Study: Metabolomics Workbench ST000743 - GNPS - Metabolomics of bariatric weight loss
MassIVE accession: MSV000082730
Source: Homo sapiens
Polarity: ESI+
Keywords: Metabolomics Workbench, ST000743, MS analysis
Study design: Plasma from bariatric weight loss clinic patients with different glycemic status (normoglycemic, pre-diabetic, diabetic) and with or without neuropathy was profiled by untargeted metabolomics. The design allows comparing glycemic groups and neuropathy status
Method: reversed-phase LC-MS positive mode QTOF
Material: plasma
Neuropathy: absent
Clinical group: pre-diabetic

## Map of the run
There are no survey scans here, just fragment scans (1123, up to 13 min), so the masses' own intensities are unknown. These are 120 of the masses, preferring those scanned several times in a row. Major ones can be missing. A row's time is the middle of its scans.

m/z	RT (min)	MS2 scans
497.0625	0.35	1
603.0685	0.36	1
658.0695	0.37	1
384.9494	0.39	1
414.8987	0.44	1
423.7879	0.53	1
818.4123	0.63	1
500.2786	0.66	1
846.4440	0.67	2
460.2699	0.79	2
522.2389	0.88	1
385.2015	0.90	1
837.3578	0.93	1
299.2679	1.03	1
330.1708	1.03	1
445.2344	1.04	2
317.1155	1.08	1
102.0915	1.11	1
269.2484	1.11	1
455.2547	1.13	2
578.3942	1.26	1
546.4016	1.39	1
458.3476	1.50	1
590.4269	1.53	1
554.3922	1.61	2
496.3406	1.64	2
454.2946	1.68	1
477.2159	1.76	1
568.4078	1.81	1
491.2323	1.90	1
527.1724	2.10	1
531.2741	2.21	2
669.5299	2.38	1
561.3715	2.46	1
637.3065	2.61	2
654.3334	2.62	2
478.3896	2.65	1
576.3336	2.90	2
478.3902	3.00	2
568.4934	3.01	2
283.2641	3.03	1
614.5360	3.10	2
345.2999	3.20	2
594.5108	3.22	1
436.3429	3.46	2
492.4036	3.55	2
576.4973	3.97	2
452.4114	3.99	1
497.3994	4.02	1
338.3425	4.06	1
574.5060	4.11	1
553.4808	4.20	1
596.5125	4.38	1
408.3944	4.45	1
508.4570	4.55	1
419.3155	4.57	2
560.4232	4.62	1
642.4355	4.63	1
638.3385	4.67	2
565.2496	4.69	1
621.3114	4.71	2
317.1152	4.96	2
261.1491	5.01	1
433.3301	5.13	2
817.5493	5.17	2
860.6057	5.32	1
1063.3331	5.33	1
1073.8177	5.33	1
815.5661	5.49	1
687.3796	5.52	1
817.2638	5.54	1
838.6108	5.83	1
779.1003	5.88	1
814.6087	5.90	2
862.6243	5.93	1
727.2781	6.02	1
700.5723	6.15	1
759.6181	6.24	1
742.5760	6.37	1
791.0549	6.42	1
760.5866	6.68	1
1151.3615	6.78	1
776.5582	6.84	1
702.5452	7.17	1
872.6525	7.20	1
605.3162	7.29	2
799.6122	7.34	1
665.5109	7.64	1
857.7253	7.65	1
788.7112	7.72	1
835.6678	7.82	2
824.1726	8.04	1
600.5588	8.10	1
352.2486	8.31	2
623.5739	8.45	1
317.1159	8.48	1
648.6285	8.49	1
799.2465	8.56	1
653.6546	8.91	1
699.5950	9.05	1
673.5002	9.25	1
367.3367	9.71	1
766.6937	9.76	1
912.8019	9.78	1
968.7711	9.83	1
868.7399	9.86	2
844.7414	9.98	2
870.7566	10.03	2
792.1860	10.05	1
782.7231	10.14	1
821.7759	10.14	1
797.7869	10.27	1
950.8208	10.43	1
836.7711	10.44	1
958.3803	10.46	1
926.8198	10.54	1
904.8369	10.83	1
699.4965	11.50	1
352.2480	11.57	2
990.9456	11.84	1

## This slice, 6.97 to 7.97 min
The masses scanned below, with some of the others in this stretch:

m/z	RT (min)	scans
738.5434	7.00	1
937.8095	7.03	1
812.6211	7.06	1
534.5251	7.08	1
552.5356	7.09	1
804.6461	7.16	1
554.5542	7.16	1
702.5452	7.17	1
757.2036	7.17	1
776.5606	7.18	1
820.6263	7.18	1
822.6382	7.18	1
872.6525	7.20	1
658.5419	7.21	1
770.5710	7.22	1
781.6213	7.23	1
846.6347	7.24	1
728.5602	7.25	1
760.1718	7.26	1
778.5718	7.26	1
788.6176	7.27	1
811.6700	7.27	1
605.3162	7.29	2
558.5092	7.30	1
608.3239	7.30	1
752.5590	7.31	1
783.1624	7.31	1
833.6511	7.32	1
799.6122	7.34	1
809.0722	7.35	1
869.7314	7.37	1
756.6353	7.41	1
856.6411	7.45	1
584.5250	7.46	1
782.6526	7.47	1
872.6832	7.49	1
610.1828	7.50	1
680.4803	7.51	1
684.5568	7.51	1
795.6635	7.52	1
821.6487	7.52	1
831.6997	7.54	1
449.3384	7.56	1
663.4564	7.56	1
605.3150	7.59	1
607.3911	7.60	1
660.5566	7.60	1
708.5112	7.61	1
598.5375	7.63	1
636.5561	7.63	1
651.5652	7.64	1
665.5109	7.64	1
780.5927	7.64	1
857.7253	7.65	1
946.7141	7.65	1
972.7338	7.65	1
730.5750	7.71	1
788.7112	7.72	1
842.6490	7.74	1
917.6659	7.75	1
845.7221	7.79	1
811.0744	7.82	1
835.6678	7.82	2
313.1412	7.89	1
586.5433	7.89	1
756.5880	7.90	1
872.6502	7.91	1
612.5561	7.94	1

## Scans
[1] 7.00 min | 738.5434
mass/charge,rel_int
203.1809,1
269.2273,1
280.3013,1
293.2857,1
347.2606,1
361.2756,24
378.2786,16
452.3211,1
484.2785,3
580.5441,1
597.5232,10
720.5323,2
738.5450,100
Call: Ion C42H77NO7P+, likely [M+H]+ of C42H76NO7P; structure open. Estimated probability 0.99. Likely class: Glycerophospholipids.
Annotated peaks: m/z 203.1809 C15H23+ | m/z 269.2273 C20H29+ | m/z 280.3013 C19H38N+ | m/z 361.2756 C23H37O3+ | m/z 597.5232 C40H69O3+ (C2H8NO4P lost) | m/z 720.5323 C42H75NO6P+ (H2O lost) | m/z 738.5450 C42H77NO7P+ (precursor)

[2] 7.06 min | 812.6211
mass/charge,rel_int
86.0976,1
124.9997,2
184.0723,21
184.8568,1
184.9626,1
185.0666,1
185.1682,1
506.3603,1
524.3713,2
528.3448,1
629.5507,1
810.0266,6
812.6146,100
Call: phosphatidylcholine; PC 38:3; C46H86NO8P; [M+H]+.
Annotated peaks: m/z 124.9997 C2H6O4P+ | m/z 184.0723 C5H15NO4P+ | m/z 524.3713 C26H55NO7P+ | m/z 528.3448 C28H51NO6P+ | m/z 812.6146 C46H87NO8P+ (precursor)

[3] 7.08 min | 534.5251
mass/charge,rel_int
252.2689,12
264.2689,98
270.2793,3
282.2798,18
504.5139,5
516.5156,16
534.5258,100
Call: Composition C35H68NO2+; not identified further. Estimated probability 1.00. Likely class: Sphingolipids.
Annotated peaks: m/z 252.2689 C17H34N+ | m/z 264.2689 C18H34N+ | m/z 282.2798 C18H36NO+ | m/z 504.5139 C34H66NO+ (CH2O lost) | m/z 516.5156 C35H66NO+ (H2O lost) | m/z 534.5258 C35H68NO2+ (precursor)

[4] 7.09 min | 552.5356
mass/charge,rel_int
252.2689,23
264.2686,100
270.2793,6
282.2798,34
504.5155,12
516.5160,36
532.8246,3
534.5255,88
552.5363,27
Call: [M+H]+ of Cer 18:1;O2/17:0, C35H69NO3 (rule-based lipid annotation).
Annotated peaks: m/z 252.2689 C17H34N+ | m/z 264.2686 C18H34N+ | m/z 270.2793 C17H36NO+ | m/z 282.2798 C18H36NO+ | m/z 504.5155 C34H66NO+ (CH4O2 lost) | m/z 516.5160 C35H66NO+ (2 H2O lost) | m/z 534.5255 C35H68NO2+ (H2O lost) | m/z 552.5363 C35H70NO3+ (precursor)

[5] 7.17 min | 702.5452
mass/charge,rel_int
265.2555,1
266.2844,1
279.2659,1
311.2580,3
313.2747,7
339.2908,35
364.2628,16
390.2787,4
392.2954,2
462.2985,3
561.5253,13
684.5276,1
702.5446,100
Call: Ion C39H77NO7P+, likely [M+H]+ of C39H76NO7P; structure open. Estimated probability 1.00. Likely class: Glycerophospholipids.
Annotated peaks: m/z 266.2844 C18H36N+ | m/z 311.2580 C19H35O3+ | m/z 313.2747 C19H37O3+ | m/z 339.2908 C21H39O3+ | m/z 390.2787 C20H41NO4P+ | m/z 462.2985 C23H45NO6P+ | m/z 561.5253 C37H69O3+ (C2H8NO4P lost) | m/z 702.5446 C39H77NO7P+ (precursor)

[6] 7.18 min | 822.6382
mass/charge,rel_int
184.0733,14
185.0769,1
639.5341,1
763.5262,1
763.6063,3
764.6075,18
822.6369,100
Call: [M+H]+ of PC O-40:5, C48H88NO7P (rule-based lipid annotation).
Annotated peaks: m/z 184.0733 C5H15NO4P+ | m/z 764.6075 C46H85O6P+• | m/z 822.6369 C48H89NO7P+ (precursor)

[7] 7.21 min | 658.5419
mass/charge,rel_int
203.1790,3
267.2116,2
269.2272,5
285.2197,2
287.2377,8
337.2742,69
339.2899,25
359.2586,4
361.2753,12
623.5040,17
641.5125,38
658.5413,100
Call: Level 3: DG 38:6 | C41H68O5 | [M+NH4]+.
Annotated peaks: m/z 203.1790 C15H23+ | m/z 269.2272 C20H29+ | m/z 287.2377 C20H31O+ | m/z 337.2742 C21H37O3+ | m/z 339.2899 C21H39O3+ | m/z 359.2586 C23H35O3+ | m/z 361.2753 C23H37O3+ | m/z 623.5040 C41H67O4+ (H2O + NH3 lost) | m/z 641.5125 C41H69O5+ (NH3 lost) | m/z 658.5413 C41H72NO5+ (precursor)

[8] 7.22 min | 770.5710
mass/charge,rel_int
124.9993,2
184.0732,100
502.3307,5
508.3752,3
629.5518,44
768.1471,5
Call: Composition C43H81NO8P+; not identified further. Estimated probability 1.00. Likely class: Glycerophospholipids.
Annotated peaks: m/z 184.0732 C5H15NO4P+ | m/z 502.3307 C26H49NO6P+ | m/z 629.5518 C41H73O4+ (C2H8NO4P lost)

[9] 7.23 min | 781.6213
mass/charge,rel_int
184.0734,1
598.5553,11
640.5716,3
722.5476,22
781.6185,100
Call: Ion C43H87N2NaO6P+, likely [M+Na]+ of C43H87N2O6P; structure open. Estimated probability 0.90. Likely class: Sphingolipids.
Annotated peaks: m/z 722.5476 C40H78NNaO6P+ (C3H9N lost) | m/z 781.6185 C43H87N2NaO6P+ (precursor)

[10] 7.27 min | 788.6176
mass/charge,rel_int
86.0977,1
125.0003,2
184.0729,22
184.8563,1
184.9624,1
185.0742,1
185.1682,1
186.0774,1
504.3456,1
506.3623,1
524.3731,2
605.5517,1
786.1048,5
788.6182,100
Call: Lipid: PC 36:1 (C44H86NO8P, [M+H]+).
Annotated peaks: m/z 125.0003 C2H6O4P+ | m/z 184.0729 C5H15NO4P+ | m/z 524.3731 C26H55NO7P+ | m/z 788.6182 C44H87NO8P+ (precursor)

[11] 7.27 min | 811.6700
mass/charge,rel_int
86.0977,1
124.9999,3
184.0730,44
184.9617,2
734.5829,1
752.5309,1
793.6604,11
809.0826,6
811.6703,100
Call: Level 3: SM 42:3;O2 | C47H91N2O6P | [M+H]+.
Annotated peaks: m/z 124.9999 C2H6O4P+ | m/z 184.0730 C5H15NO4P+ | m/z 793.6604 C47H90N2O5P+ (H2O lost) | m/z 811.6703 C47H92N2O6P+ (precursor)

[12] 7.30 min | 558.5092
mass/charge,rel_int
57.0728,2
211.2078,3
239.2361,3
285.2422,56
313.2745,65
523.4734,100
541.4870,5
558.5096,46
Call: diacylglycerol; DG 14:0_16:0; C33H64O5; [M+NH4]+.
Annotated peaks: m/z 285.2422 C17H33O3+ | m/z 313.2745 C19H37O3+ | m/z 523.4734 C33H63O4+ (H2O + NH3 lost) | m/z 558.5096 C33H68NO5+ (precursor)

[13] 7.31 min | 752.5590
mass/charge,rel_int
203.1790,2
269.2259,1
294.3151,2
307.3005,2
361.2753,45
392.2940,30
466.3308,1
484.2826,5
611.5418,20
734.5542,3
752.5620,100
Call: [M+H]+ of PE O-38:5, C43H78NO7P. Estimated probability 0.99.
Annotated peaks: m/z 203.1790 C15H23+ | m/z 294.3151 C20H40N+ | m/z 307.3005 C21H39O+ | m/z 361.2753 C23H37O3+ | m/z 484.2826 C25H43NO6P+ | m/z 611.5418 C41H71O3+ (C2H8NO4P lost) | m/z 752.5620 C43H79NO7P+ (precursor)

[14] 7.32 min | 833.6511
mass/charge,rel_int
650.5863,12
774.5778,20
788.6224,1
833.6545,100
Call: Comes out with scan 11, and the two masses fit one molecule, C47H91N2O6P, as [M+H]+ there and [M+Na]+ here. [M+Na]+ of SM 42:3;O2, C47H91N2O6P. Estimated probability 0.97.
Annotated peaks: m/z 774.5778 C44H82NNaO6P+ (C3H9N lost) | m/z 833.6545 C47H91N2NaO6P+ (precursor)

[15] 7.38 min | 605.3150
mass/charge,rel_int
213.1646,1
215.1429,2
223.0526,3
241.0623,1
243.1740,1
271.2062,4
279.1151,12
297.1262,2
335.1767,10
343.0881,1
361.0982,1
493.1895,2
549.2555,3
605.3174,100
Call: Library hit: Bis (2,4-di-tert-butylphenyl) pentaerythritol diphosphite; C33H50O6P2; [M+H]+; C(C)(C)(C)c1cc(C(C)(C)C)ccc1OP1OCC2(COP(Oc3ccc(C(C)(C)C)cc3C(C)(C)C)OC2)CO1.
Annotated peaks: m/z 213.1646 C16H21+ | m/z 215.1429 C15H19O+ | m/z 223.0526 C11H12O3P+ | m/z 243.1740 C17H23O+ | m/z 271.2062 C19H27O+ | m/z 279.1151 C15H20O3P+ | m/z 605.3174 C33H51O6P2+ (precursor)

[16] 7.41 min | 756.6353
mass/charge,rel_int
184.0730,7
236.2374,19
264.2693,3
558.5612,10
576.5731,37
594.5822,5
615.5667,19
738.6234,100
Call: Ion C44H86NO8+, likely [M+H]+ of C44H85NO8; structure open. Estimated probability 0.99. Likely class: Sphingolipids.
Annotated peaks: m/z 236.2374 C16H30N+ | m/z 558.5612 C38H72NO+ (C6H14O7 lost) | m/z 576.5731 C38H74NO2+ (C6H12O6 lost) | m/z 594.5822 C38H76NO3+ (C6H10O5 lost) | m/z 738.6234 C44H84NO7+ (H2O lost)

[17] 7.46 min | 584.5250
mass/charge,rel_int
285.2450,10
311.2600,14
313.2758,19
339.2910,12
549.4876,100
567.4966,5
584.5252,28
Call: Ion C35H70NO5+, likely [M+NH4]+ of C35H66O5; structure open. Estimated probability 1.00. Likely class: Glycerolipids.
Annotated peaks: m/z 285.2450 C20H31N+• | m/z 311.2600 C19H35O3+ | m/z 313.2758 C19H37O3+ | m/z 339.2910 C21H39O3+ | m/z 549.4876 C35H65O4+ (H2O + NH3 lost) | m/z 567.4966 C35H67O5+ (NH3 lost) | m/z 584.5252 C35H70NO5+ (precursor)

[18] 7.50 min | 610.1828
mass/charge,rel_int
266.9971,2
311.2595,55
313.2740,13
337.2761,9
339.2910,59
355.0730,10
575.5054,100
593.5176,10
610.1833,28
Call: Likely siloxane background ion. Estimated probability 0.95.

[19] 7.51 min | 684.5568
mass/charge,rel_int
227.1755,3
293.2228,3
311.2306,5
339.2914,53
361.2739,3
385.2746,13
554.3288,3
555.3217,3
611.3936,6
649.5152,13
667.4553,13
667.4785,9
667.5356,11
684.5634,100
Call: [M+NH4]+ of DG 18:1_22:6, C43H70O5 (rule-based lipid annotation).
Annotated peaks: m/z 339.2914 C21H39O3+ | m/z 361.2739 C23H37O3+ | m/z 385.2746 C25H37O3+ | m/z 684.5634 C43H74NO5+ (precursor)

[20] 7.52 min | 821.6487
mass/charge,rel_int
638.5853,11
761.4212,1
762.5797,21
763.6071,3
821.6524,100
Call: Ion C46H91N2NaO6P+, likely [M+Na]+ of C46H91N2O6P; structure open. Estimated probability 0.99. Likely class: Sphingolipids.
Annotated peaks: m/z 762.5797 C43H82NNaO6P+ (C3H9N lost) | m/z 821.6524 C46H91N2NaO6P+ (precursor)

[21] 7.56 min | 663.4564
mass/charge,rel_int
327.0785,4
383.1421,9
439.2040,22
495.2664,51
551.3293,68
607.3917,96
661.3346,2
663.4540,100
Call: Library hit: Tris(2,4-di-tert-butylphenyl)phosphate; C42H63O4P; [M+H]+; CC(C)(C)c1ccc(OP(=O)(Oc2ccc(C(C)(C)C)cc2C(C)(C)C)Oc2ccc(C(C)(C)C)cc2C(C)(C)C)c(C(C)(C)C)c1. Belongs to Organic acids and derivatives > Organic phosphoric acids and derivatives.
Annotated peaks: m/z 383.1421 C22H24O4P+ | m/z 439.2040 C26H32O4P+ | m/z 495.2664 C30H40O4P+ (C12H24 lost) | m/z 551.3293 C34H48O4P+ (C8H16 lost) | m/z 607.3917 C38H56O4P+ (C4H8 lost) | m/z 663.4540 C42H64O4P+ (precursor)

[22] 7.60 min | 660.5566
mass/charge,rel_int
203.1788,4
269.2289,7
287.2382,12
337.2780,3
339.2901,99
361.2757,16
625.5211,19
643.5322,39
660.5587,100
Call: [M+NH4]+ of DG 18:1_20:4, C41H70O5 (rule-based lipid annotation).
Annotated peaks: m/z 203.1788 C15H23+ | m/z 287.2382 C20H31O+ | m/z 339.2901 C21H39O3+ | m/z 361.2757 C23H37O3+ | m/z 625.5211 C41H69O4+ (H2O + NH3 lost) | m/z 643.5322 C41H71O5+ (NH3 lost) | m/z 660.5587 C41H74NO5+ (precursor)

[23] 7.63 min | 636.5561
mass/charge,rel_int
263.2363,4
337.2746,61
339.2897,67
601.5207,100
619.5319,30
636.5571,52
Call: DG 18:1_18:2, C39H70O5, [M+NH4]+; diacylglycerol by its class-specific fragments.
Annotated peaks: m/z 337.2746 C21H37O3+ | m/z 339.2897 C21H39O3+ | m/z 601.5207 C39H69O4+ (H2O + NH3 lost) | m/z 619.5319 C39H71O5+ (NH3 lost) | m/z 636.5571 C39H74NO5+ (precursor)

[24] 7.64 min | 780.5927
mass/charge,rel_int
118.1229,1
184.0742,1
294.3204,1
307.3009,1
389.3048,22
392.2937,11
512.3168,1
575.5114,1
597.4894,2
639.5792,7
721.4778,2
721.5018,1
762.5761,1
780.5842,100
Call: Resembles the [M+H]+ spectrum of PE O-40:7 (m/z 776.5589); the precursor differs by +H4. So [M+H]+ of C45H82NO7P. The scaffold is a hypothesis.
Annotated peaks: m/z 184.0742 C5H15NO4P+ | m/z 307.3009 C21H39O+ | m/z 389.3048 C25H41O3+ | m/z 512.3168 C27H47NO6P+ | m/z 762.5761 C45H81NO6P+ (H2O lost) | m/z 780.5842 C45H83NO7P+ (precursor)

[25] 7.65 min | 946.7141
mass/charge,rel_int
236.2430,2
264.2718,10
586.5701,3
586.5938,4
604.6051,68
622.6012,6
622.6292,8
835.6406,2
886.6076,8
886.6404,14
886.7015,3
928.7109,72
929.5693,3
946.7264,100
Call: Ion C52H100NO13+, likely [M+H]+ of C52H99NO13; structure open. Estimated probability 0.96. Likely class: Sphingolipids.
Annotated peaks: m/z 586.5938 C40H76NO+ | m/z 604.6051 C40H78NO2+ | m/z 886.6404 C49H90O13+• | m/z 886.7015 C50H96NO11+ (C2H4O2 lost) | m/z 928.7109 C52H98NO12+ (H2O lost) | m/z 946.7264 C52H100NO13+ (precursor)

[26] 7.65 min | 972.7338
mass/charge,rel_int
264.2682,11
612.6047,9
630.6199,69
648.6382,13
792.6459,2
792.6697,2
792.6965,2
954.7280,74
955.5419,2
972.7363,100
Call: A weak lead: Hex2Cer 42:2;O2, C54H101NO13, [M+H]+. Estimated probability 0.58.
Annotated peaks: m/z 264.2682 C18H34N+ | m/z 630.6199 C42H80NO2+ | m/z 954.7280 C54H100NO12+ (H2O lost) | m/z 972.7363 C54H102NO13+ (precursor)

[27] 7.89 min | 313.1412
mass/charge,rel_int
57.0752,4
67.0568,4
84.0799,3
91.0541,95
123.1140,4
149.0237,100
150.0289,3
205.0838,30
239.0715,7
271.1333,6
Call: [M+H]+ of C19H20O4: Benzyl butyl phthalate, CCCCOC(=O)c1ccccc1C(=O)OCc1ccccc1, or an isomer much like it. Estimated probability 0.91. Likely class: Benzene and substituted derivatives.
Annotated peaks: m/z 91.0541 C7H7+ | m/z 149.0237 C8H5O3+ (C11H16O lost) | m/z 239.0715 C15H11O3+ (C4H10O lost) | m/z 271.1333 C17H19O3+ (C2H2O lost)

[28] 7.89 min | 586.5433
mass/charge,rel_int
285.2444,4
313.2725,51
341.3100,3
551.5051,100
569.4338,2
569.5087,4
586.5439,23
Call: The fragments point to diacylglycerol: DG 16:0_16:0, C35H68O5, [M+NH4]+.
Annotated peaks: m/z 313.2725 C19H37O3+ | m/z 551.5051 C35H67O4+ (H2O + NH3 lost) | m/z 586.5439 C35H72NO5+ (precursor)

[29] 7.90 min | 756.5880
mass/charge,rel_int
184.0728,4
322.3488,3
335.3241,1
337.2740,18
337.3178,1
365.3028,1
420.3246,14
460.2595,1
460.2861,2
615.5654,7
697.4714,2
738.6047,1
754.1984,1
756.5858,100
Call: Composition C43H83NO7P+; not identified further. Estimated probability 1.00. Likely class: Glycerophospholipids.
Annotated peaks: m/z 184.0728 C5H15NO4P+ | m/z 322.3488 C22H44N+ | m/z 337.2740 C21H37O3+ | m/z 420.3246 C22H47NO4P+ | m/z 756.5858 C43H83NO7P+ (precursor)

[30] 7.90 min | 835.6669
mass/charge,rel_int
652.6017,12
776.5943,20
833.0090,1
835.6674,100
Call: [M+Na]+ of SM 42:2;O2, C47H93N2O6P. Estimated probability 0.99.
Annotated peaks: m/z 776.5943 C44H84NNaO6P+ (C3H9N lost) | m/z 835.6674 C47H93N2NaO6P+ (precursor)

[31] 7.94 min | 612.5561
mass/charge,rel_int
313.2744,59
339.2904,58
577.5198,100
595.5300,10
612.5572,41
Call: Lipid: DG 16:0_18:1 (C37H70O5, [M+NH4]+).
Annotated peaks: m/z 313.2744 C19H37O3+ | m/z 339.2904 C21H39O3+ | m/z 577.5198 C37H69O4+ (H2O + NH3 lost) | m/z 595.5300 C37H71O5+ (NH3 lost) | m/z 612.5572 C37H74NO5+ (precursor)

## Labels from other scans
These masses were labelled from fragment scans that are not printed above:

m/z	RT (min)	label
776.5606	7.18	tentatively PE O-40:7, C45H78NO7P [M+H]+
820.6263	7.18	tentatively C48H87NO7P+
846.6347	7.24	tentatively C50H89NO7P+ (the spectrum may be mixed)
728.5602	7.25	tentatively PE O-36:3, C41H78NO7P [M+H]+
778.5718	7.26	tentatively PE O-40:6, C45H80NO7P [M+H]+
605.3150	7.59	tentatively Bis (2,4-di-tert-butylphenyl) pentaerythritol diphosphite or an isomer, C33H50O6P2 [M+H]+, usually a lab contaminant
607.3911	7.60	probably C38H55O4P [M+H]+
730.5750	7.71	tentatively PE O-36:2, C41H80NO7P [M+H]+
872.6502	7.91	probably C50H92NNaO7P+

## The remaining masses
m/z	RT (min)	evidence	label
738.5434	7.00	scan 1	probably C42H76NO7P [M+H]+
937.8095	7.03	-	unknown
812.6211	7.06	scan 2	PC 38:3, C46H86NO8P [M+H]+
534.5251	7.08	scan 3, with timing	probably [M+H-H2O]+ of the molecule that gives 552.5356 (Cer 18:1;O2/17:0)
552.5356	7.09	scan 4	Cer 18:1;O2/17:0, C35H69NO3 [M+H]+
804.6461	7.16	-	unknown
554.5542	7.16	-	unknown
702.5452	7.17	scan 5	probably C39H76NO7P [M+H]+
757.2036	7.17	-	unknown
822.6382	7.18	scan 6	PC O-40:5, C48H88NO7P [M+H]+
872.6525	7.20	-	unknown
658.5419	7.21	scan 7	DG 38:6, C41H68O5 [M+NH4]+
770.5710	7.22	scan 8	C43H81NO8P+
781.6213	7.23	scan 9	probably C43H87N2O6P [M+Na]+
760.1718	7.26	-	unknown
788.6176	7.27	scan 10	PC 36:1, C44H86NO8P [M+H]+
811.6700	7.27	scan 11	SM 42:3;O2, C47H91N2O6P [M+H]+
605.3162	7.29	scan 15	putatively Bis (2,4-di-tert-butylphenyl) pentaerythritol diphosphite, C33H50O6P2 [M+H]+, usually a lab contaminant
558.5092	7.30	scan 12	DG 14:0_16:0, C33H64O5 [M+NH4]+
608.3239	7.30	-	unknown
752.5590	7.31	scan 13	PE O-38:5, C43H78NO7P [M+H]+
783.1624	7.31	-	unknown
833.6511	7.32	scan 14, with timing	probably [M+Na]+ of the molecule that gives 811.6700 (SM 42:3;O2)
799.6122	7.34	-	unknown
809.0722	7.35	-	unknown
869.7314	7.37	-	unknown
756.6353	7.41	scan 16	probably C44H85NO8 [M+H]+
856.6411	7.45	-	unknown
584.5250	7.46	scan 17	probably C35H66O5 [M+NH4]+
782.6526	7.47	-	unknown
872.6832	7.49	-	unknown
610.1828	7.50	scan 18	probably a siloxane background ion
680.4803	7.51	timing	probably [M+NH4]+ of the molecule that gives 663.4564 (putatively Tris(2,4-di-tert-butylphenyl)phosphate), usually a lab contaminant
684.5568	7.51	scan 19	DG 18:1_22:6, C43H70O5 [M+NH4]+
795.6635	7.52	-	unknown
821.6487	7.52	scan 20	probably C46H91N2O6P [M+Na]+
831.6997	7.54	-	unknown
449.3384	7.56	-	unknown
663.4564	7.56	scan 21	putatively Tris(2,4-di-tert-butylphenyl)phosphate, C42H63O4P [M+H]+, usually a lab contaminant
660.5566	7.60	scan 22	DG 18:1_20:4, C41H70O5 [M+NH4]+
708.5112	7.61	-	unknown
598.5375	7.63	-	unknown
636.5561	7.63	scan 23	DG 18:1_18:2, C39H70O5 [M+NH4]+
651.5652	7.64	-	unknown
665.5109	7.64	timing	probably [M+Na]+ of the molecule that gives 660.5566 (DG 18:1_20:4)
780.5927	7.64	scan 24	probably C45H82NO7P [M+H]+
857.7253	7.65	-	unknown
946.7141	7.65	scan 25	probably C52H99NO13 [M+H]+
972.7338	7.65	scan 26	tentatively Hex2Cer 42:2;O2, C54H101NO13 [M+H]+
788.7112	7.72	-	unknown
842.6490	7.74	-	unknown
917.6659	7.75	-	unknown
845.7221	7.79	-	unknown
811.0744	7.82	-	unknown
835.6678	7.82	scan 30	SM 42:2;O2, C47H93N2O6P [M+Na]+
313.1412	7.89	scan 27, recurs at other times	Benzyl butyl phthalate or an isomer, C19H20O4 [M+H]+, usually a lab contaminant (perhaps background, or a peak's tail)
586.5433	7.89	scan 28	DG 16:0_16:0, C35H68O5 [M+NH4]+
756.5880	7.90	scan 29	C43H83NO7P+
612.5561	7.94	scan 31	DG 16:0_18:1, C37H70O5 [M+NH4]+

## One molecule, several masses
- At 7.09 min, 2 masses probably come from one molecule, Cer 18:1;O2/17:0 (C35H69NO3): 552.5356 [M+H]+ and 534.5251 [M+H-H2O]+.
- At 7.27 min, 2 masses probably come from one molecule, SM 42:3;O2 (C47H91N2O6P): 811.6700 [M+H]+ and 833.6511 [M+Na]+.
- At 7.56 min, 2 masses probably come from one molecule, putatively Tris(2,4-di-tert-butylphenyl)phosphate (C42H63O4P), usually a lab contaminant: 663.4564 [M+H]+ and 680.4803 [M+NH4]+.
- At 7.60 min, 2 masses probably come from one molecule, DG 18:1_20:4 (C41H70O5): 660.5566 [M+NH4]+ and 665.5109 [M+Na]+.